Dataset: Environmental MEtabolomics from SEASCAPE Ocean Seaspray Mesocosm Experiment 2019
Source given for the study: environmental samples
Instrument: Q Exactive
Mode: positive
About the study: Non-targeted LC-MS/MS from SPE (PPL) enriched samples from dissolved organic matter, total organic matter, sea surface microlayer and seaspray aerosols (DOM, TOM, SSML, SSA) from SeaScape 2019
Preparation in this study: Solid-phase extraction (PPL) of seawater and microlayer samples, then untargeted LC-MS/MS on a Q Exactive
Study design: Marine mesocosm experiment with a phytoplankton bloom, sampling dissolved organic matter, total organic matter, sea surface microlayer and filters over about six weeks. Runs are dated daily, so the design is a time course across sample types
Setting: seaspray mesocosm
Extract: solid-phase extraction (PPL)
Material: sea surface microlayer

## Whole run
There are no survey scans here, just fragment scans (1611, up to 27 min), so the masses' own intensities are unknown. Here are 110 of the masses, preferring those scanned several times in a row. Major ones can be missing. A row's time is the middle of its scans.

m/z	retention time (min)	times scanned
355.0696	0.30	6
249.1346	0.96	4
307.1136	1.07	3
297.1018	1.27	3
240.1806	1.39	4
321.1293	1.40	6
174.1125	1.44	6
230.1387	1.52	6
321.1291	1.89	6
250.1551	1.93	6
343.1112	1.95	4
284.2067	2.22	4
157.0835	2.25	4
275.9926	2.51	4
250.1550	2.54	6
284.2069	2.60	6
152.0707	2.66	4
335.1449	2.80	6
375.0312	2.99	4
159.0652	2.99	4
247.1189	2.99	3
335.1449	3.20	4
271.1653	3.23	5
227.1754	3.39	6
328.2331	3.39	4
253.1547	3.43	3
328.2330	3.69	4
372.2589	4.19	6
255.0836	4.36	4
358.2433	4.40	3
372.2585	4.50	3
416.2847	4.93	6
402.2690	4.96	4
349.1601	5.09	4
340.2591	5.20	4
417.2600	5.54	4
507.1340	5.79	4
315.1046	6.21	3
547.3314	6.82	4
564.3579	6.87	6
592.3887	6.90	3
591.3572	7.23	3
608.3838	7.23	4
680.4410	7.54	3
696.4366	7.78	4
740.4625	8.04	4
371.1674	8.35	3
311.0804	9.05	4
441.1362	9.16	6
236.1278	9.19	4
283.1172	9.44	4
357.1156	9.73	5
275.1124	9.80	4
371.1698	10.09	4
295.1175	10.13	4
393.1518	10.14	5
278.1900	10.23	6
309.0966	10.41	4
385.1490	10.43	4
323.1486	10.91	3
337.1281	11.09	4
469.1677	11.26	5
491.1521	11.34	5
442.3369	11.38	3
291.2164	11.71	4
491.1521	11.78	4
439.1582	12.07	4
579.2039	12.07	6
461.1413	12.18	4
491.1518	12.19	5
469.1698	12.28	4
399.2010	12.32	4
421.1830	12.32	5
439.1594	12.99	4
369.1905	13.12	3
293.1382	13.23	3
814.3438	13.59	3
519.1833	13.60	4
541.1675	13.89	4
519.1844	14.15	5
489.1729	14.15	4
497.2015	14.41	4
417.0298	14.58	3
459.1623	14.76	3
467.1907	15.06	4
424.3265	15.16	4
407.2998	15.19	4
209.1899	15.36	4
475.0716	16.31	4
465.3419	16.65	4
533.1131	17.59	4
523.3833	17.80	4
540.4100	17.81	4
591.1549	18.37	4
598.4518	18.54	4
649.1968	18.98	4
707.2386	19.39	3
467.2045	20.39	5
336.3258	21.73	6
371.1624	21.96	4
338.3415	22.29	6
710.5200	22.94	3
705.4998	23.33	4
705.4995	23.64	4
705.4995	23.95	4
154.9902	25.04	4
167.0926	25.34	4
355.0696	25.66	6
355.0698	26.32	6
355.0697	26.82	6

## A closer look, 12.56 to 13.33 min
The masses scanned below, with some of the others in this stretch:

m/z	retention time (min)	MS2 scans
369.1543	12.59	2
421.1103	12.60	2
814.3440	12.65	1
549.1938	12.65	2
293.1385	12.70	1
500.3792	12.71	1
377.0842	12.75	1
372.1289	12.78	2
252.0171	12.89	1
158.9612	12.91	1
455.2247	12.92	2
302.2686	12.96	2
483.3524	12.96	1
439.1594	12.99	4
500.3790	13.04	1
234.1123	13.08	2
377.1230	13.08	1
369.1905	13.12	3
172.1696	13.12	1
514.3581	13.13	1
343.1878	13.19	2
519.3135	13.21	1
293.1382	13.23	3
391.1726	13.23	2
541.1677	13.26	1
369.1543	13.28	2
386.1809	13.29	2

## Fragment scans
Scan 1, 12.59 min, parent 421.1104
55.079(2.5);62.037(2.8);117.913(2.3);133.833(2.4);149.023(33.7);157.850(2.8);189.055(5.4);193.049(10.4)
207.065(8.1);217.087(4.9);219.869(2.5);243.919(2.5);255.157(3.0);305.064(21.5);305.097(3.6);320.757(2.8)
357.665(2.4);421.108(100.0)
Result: Ion C18H22NaO10+, likely [M+Na]+ of C18H22O10; structure open. This ion alone may not settle the call.
Assigned peaks: m/z 149.023 C8H5O3+ | m/z 189.055 C11H9O3+ | m/z 193.049 C10H9O4+ | m/z 207.065 C11H11O4+ | m/z 305.064 C15H13O7+ | m/z 421.108 precursor

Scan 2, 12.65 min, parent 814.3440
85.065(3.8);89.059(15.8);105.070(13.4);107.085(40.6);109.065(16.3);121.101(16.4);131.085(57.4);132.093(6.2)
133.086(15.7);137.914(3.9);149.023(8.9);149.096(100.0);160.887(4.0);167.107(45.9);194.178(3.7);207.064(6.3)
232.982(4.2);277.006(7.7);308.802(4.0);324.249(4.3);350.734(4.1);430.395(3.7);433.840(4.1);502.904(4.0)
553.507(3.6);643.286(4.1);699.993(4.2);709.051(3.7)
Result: Fragments with one fitting formula: 167.107 C10H15O2+, 149.096 C10H13O+, 133.086 C6H13O3+, 131.085 C10H11+, 121.101 C9H13+, 109.065 C7H9O+, 107.085 C8H11+, 105.070 C8H9+, 89.059 C4H9O2+.

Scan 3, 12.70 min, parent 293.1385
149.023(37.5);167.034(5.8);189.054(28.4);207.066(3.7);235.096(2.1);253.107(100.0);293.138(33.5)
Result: Tentative composition C16H21O5+.
Assigned peaks: m/z 149.023 C8H5O3+ | m/z 167.034 C8H7O4+ | m/z 189.054 C11H9O3+ | m/z 253.107 C13H17O5+ (loss of C3H4) | m/z 293.138 precursor

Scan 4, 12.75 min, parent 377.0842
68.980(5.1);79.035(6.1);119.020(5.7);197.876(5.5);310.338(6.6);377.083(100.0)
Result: Tentative composition C16H18NaO9+. This scan alone may not settle the call.

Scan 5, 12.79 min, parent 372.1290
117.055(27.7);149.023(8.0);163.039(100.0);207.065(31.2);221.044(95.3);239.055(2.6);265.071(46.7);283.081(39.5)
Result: Ion C16H22NO9+, likely [M+NH4]+ of C16H18O9; structure open.
Assigned peaks: m/z 117.055 C5H9O3+ | m/z 149.023 C8H5O3+ | m/z 163.039 C9H7O3+ | m/z 207.065 C11H11O4+ | m/z 221.044 C11H9O5+ | m/z 265.071 C13H13O6+ | m/z 283.081 C13H15O7+ (loss of C3H7NO2)

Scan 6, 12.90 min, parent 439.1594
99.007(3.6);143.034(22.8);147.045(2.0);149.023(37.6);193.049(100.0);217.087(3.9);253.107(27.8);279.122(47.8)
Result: Ion C21H27O10+, likely [M+H]+ of C21H26O10; structure open.
Assigned peaks: m/z 143.034 C6H7O4+ | m/z 149.023 C8H5O3+ | m/z 193.049 C10H9O4+ | m/z 253.107 C13H17O5+ | m/z 279.122 C15H19O5+

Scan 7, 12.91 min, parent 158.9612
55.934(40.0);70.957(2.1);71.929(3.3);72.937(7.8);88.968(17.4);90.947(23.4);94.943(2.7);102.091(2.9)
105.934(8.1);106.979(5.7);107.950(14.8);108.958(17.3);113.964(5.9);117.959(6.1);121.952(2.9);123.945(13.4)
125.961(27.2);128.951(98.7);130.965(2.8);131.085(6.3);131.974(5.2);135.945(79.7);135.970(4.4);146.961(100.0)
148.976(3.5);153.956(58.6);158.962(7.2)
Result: Likely inorganic or metal-containing ion.

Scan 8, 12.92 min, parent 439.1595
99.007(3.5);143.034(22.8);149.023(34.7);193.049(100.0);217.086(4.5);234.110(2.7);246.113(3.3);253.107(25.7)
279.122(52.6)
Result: Ion formula C21H27O10+; adduct and structure open.
Assigned peaks: m/z 143.034 C6H7O4+ | m/z 149.023 C8H5O3+ | m/z 193.049 C10H9O4+ | m/z 217.086 C13H13O3+ | m/z 253.107 C13H17O5+ | m/z 279.122 C15H19O5+

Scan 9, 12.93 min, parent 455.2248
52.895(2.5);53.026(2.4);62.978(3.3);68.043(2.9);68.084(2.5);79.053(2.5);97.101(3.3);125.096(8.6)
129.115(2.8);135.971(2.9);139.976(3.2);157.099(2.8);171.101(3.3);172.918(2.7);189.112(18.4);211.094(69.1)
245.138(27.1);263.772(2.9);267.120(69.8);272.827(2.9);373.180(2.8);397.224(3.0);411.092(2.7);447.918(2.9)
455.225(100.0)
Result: Tentative composition C21H36NaO9+.
Assigned peaks: m/z 97.101 C7H13+ | m/z 125.096 C8H13O+ | m/z 171.101 C9H15O3+ | m/z 189.112 C9H17O4+ | m/z 211.094 C9H16NaO4+ | m/z 245.138 C12H21O5+ | m/z 267.120 C12H20NaO5+ | m/z 455.225 precursor

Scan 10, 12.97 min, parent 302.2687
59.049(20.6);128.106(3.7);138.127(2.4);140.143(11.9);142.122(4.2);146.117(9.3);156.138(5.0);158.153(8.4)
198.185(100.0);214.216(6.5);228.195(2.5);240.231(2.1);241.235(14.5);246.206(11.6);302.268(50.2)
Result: Ion formula C17H36NO3+; adduct and structure open.
Assigned peaks: m/z 59.049 C3H7O+ | m/z 140.143 C9H18N+ | m/z 142.122 C8H16NO+ | m/z 146.117 C7H16NO2+ | m/z 156.138 C9H18NO+ | m/z 158.153 C9H20NO+ | m/z 198.185 C12H24NO+ | m/z 214.216 C13H28NO+ (loss of C4H8O2) | m/z 246.206 C13H28NO3+ (loss of C4H8) | m/z 302.268 precursor

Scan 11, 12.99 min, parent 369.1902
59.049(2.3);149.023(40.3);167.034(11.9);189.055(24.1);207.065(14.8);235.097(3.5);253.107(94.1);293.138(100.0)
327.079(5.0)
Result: Ion C19H29O7+, likely [M+H]+ of C19H28O7; structure open.
Assigned peaks: m/z 149.023 C8H5O3+ | m/z 167.034 C8H7O4+ | m/z 189.055 C11H9O3+ | m/z 207.065 C11H11O4+ | m/z 253.107 C13H17O5+ | m/z 293.138 C16H21O5+ (loss of C3H8O2)

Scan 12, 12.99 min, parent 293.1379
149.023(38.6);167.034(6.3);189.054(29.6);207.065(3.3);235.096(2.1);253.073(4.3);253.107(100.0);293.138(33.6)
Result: Tentative composition C16H21O5+.
Assigned peaks: m/z 149.023 C8H5O3+ | m/z 167.034 C8H7O4+ | m/z 189.054 C11H9O3+ | m/z 253.107 C13H17O5+ (loss of C3H4) | m/z 293.138 precursor

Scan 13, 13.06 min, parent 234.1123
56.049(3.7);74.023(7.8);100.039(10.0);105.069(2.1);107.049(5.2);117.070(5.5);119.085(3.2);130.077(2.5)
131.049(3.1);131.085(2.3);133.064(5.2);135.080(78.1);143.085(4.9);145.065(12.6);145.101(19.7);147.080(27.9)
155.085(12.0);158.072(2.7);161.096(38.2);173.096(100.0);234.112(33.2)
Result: Level 3: related to the [M+H]+ ion of Metaxalone, Cc1cc(C)cc(OCC2CNC(=O)O2)c1, with +C (+12.0000 Da). 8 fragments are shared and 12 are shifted. Formula C13H15NO3, [M+H]+. The scaffold is a hypothesis.
Assigned peaks: m/z 56.049 C3H6N+ | m/z 74.023 C2H4NO2+ | m/z 100.039 C4H6NO2+ | m/z 105.069 C8H9+ | m/z 107.049 C7H7O+ | m/z 117.070 C9H9+ | m/z 119.085 C9H11+ | m/z 131.049 C9H7O+ | m/z 131.085 C10H11+ | m/z 135.080 C9H11O+ (loss of C4H5NO2) | m/z 143.085 C11H11+ (loss of C2H5NO3) | m/z 145.065 C10H9O+ (loss of C3H7NO2) | m/z 145.101 C11H13+ (loss of C2H3NO3) | m/z 147.080 C10H11O+ (loss of C3H5NO2) | m/z 155.085 C12H11+ (loss of CH5NO3) | m/z 161.096 C11H13O+ (loss of C2H3NO2) | m/z 173.096 C12H13O+ (loss of CH3NO2) | m/z 234.112 precursor

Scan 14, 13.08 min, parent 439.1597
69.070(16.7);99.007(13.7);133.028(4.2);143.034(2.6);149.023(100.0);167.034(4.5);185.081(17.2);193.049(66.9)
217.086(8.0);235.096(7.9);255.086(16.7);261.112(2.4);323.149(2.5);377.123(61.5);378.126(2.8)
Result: Ion formula C21H27O10+; adduct and structure open.
Assigned peaks: m/z 69.070 C5H9+ | m/z 99.007 C4H3O3+ | m/z 133.028 C8H5O2+ | m/z 149.023 C8H5O3+ | m/z 167.034 C8H7O4+ | m/z 185.081 C9H13O4+ | m/z 193.049 C10H9O4+ | m/z 217.086 C13H13O3+ | m/z 235.096 C13H15O4+ | m/z 255.086 C12H15O6+ | m/z 377.123 C19H21O8+ (loss of C2H6O2)

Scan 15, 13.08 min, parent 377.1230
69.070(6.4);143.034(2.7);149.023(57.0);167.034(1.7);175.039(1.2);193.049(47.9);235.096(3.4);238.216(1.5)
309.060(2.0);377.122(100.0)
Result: Tentative composition C19H21O8+.
Assigned peaks: m/z 69.070 C5H9+ | m/z 143.034 C6H7O4+ | m/z 149.023 C8H5O3+ | m/z 193.049 C10H9O4+ | m/z 235.096 C13H15O4+ | m/z 377.122 precursor

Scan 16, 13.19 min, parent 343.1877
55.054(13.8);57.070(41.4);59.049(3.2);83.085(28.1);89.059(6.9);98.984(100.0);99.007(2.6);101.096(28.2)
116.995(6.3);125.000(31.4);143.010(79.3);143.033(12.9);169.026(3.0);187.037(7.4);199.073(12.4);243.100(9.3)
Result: Ion C14H32O7P+, likely [M+H]+ of C14H31O7P; structure open. Class: Organic phosphoric acids and derivatives.
Assigned peaks: m/z 55.054 C4H7+ | m/z 57.070 C4H9+ | m/z 83.085 C6H11+ | m/z 89.059 C4H9O2+ | m/z 98.984 H4O4P+ | m/z 101.096 C6H13O+ | m/z 125.000 C2H6O4P+ | m/z 143.010 C2H8O5P+ | m/z 143.033 C6H7O4+ | m/z 187.037 C4H12O6P+ | m/z 199.073 C6H16O5P+ | m/z 243.100 C8H20O6P+

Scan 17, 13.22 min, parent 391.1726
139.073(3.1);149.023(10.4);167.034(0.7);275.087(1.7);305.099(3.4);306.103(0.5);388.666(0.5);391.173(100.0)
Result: Ion C19H28NaO7+, likely [M+Na]+ of C19H28O7; structure open. Class: Benzene and substituted derivatives.
Assigned peaks: m/z 139.073 C6H12NaO2+ | m/z 149.023 C8H5O3+ | m/z 167.034 C8H7O4+ | m/z 305.099 C14H18NaO6+ (loss of C5H10O) | m/z 391.173 precursor

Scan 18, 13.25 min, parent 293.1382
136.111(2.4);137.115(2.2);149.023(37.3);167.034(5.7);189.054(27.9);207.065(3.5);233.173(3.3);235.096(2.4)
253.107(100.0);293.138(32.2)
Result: Tentative composition C16H21O5+.
Assigned peaks: m/z 149.023 C8H5O3+ | m/z 167.034 C8H7O4+ | m/z 189.054 C11H9O3+ | m/z 253.107 C13H17O5+ (loss of C3H4) | m/z 293.138 precursor

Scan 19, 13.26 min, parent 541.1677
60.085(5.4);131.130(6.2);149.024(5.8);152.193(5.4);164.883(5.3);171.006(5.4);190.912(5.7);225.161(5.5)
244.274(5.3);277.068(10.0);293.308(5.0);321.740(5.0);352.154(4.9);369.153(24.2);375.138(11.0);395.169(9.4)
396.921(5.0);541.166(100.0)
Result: Tentative composition C26H30NaO11+.

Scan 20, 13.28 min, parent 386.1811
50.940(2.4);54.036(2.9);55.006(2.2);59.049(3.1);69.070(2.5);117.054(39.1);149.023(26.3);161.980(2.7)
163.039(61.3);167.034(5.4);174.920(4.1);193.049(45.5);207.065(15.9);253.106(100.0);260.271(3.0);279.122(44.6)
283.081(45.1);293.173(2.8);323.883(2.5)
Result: Ion C18H28NO8+, likely [M+NH4]+ of C18H24O8; structure open. Class: Benzene and substituted derivatives.
Assigned peaks: m/z 117.054 C5H9O3+ | m/z 149.023 C8H5O3+ | m/z 163.039 C9H7O3+ | m/z 167.034 C8H7O4+ | m/z 193.049 C10H9O4+ | m/z 207.065 C11H11O4+ | m/z 253.106 C13H17O5+ | m/z 279.122 C15H19O5+ | m/z 283.081 C13H15O7+

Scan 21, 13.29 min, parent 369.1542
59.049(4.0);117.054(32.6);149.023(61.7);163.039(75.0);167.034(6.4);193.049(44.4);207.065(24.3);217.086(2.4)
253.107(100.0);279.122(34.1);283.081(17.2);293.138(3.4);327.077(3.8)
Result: Comes out with scan 20, and the two masses fit one molecule, C18H24O8, as [M+NH4]+ there and [M+H]+ here. So this ion is probably C18H25O8+.
Assigned peaks: m/z 59.049 C3H7O+ | m/z 117.054 C5H9O3+ | m/z 149.023 C8H5O3+ | m/z 163.039 C9H7O3+ | m/z 167.034 C8H7O4+ | m/z 193.049 C10H9O4+ | m/z 207.065 C11H11O4+ | m/z 253.107 C13H17O5+ | m/z 279.122 C15H19O5+ (loss of C3H6O3) | m/z 283.081 C13H15O7+ (loss of C5H10O)

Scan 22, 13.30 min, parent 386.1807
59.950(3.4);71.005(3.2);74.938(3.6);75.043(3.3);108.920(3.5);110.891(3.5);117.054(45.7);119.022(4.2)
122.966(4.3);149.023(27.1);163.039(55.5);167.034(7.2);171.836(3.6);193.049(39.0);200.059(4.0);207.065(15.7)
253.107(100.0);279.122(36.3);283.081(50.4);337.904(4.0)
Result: Ion C18H28NO8+, likely [M+NH4]+ of C18H24O8; structure open.
Assigned peaks: m/z 117.054 C5H9O3+ | m/z 149.023 C8H5O3+ | m/z 163.039 C9H7O3+ | m/z 167.034 C8H7O4+ | m/z 193.049 C10H9O4+ | m/z 207.065 C11H11O4+ | m/z 253.107 C13H17O5+ | m/z 279.122 C15H19O5+ | m/z 283.081 C13H15O7+

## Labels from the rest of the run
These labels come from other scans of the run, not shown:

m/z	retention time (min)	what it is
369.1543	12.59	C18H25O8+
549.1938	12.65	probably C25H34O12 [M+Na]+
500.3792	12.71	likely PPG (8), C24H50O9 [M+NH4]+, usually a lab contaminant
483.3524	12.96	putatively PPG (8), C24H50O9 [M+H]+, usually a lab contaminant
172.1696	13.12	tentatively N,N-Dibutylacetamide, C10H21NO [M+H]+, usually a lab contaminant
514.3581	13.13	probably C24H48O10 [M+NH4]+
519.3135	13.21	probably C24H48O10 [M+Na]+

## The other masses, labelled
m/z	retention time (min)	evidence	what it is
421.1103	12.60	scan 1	probably C18H22O10 [M+Na]+
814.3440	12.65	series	probably an ethoxylated polymer, one of a series with steps of C2H4O
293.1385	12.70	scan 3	tentatively C16H21O5+
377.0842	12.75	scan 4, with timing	probably [M+Na]+ of the molecule that gives 372.1289 (C16H18O9)
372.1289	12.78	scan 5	probably C16H18O9 [M+NH4]+
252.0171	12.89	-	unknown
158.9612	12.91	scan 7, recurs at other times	probably an inorganic or metal-containing ion (perhaps background, or a peak's tail)
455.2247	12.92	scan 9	tentatively C21H36NaO9+
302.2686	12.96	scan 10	C17H36NO3+
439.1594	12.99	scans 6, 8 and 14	probably C21H26O10 [M+H]+
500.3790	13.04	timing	probably [M+NH4]+ of the molecule that gives 483.3524 (putatively PPG (8)), usually a lab contaminant
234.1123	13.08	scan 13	probably C13H15NO3 [M+H]+
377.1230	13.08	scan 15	tentatively C19H21O8+
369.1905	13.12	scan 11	probably C19H28O7 [M+H]+
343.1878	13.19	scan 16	probably C14H31O7P [M+H]+
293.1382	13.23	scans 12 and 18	tentatively C16H21O5+
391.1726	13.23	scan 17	probably C19H28O7 [M+Na]+
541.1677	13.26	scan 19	tentatively C26H30NaO11+
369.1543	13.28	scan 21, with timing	probably [M+H]+ of the molecule that gives 386.1809 (C18H24O8)
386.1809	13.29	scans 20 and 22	probably C18H24O8 [M+NH4]+

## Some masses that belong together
- At 12.78 min, 2 masses probably come from one molecule, C16H18O9: 372.1289 [M+NH4]+ and 377.0842 [M+Na]+.
- At 12.96 min, 2 masses probably come from one molecule, putatively PPG (8) (C24H50O9), usually a lab contaminant: 483.3524 [M+H]+ and 500.3790 [M+NH4]+.
- At 13.29 min, 2 masses probably come from one molecule, C18H24O8: 386.1809 [M+NH4]+ and 369.1543 [M+H]+.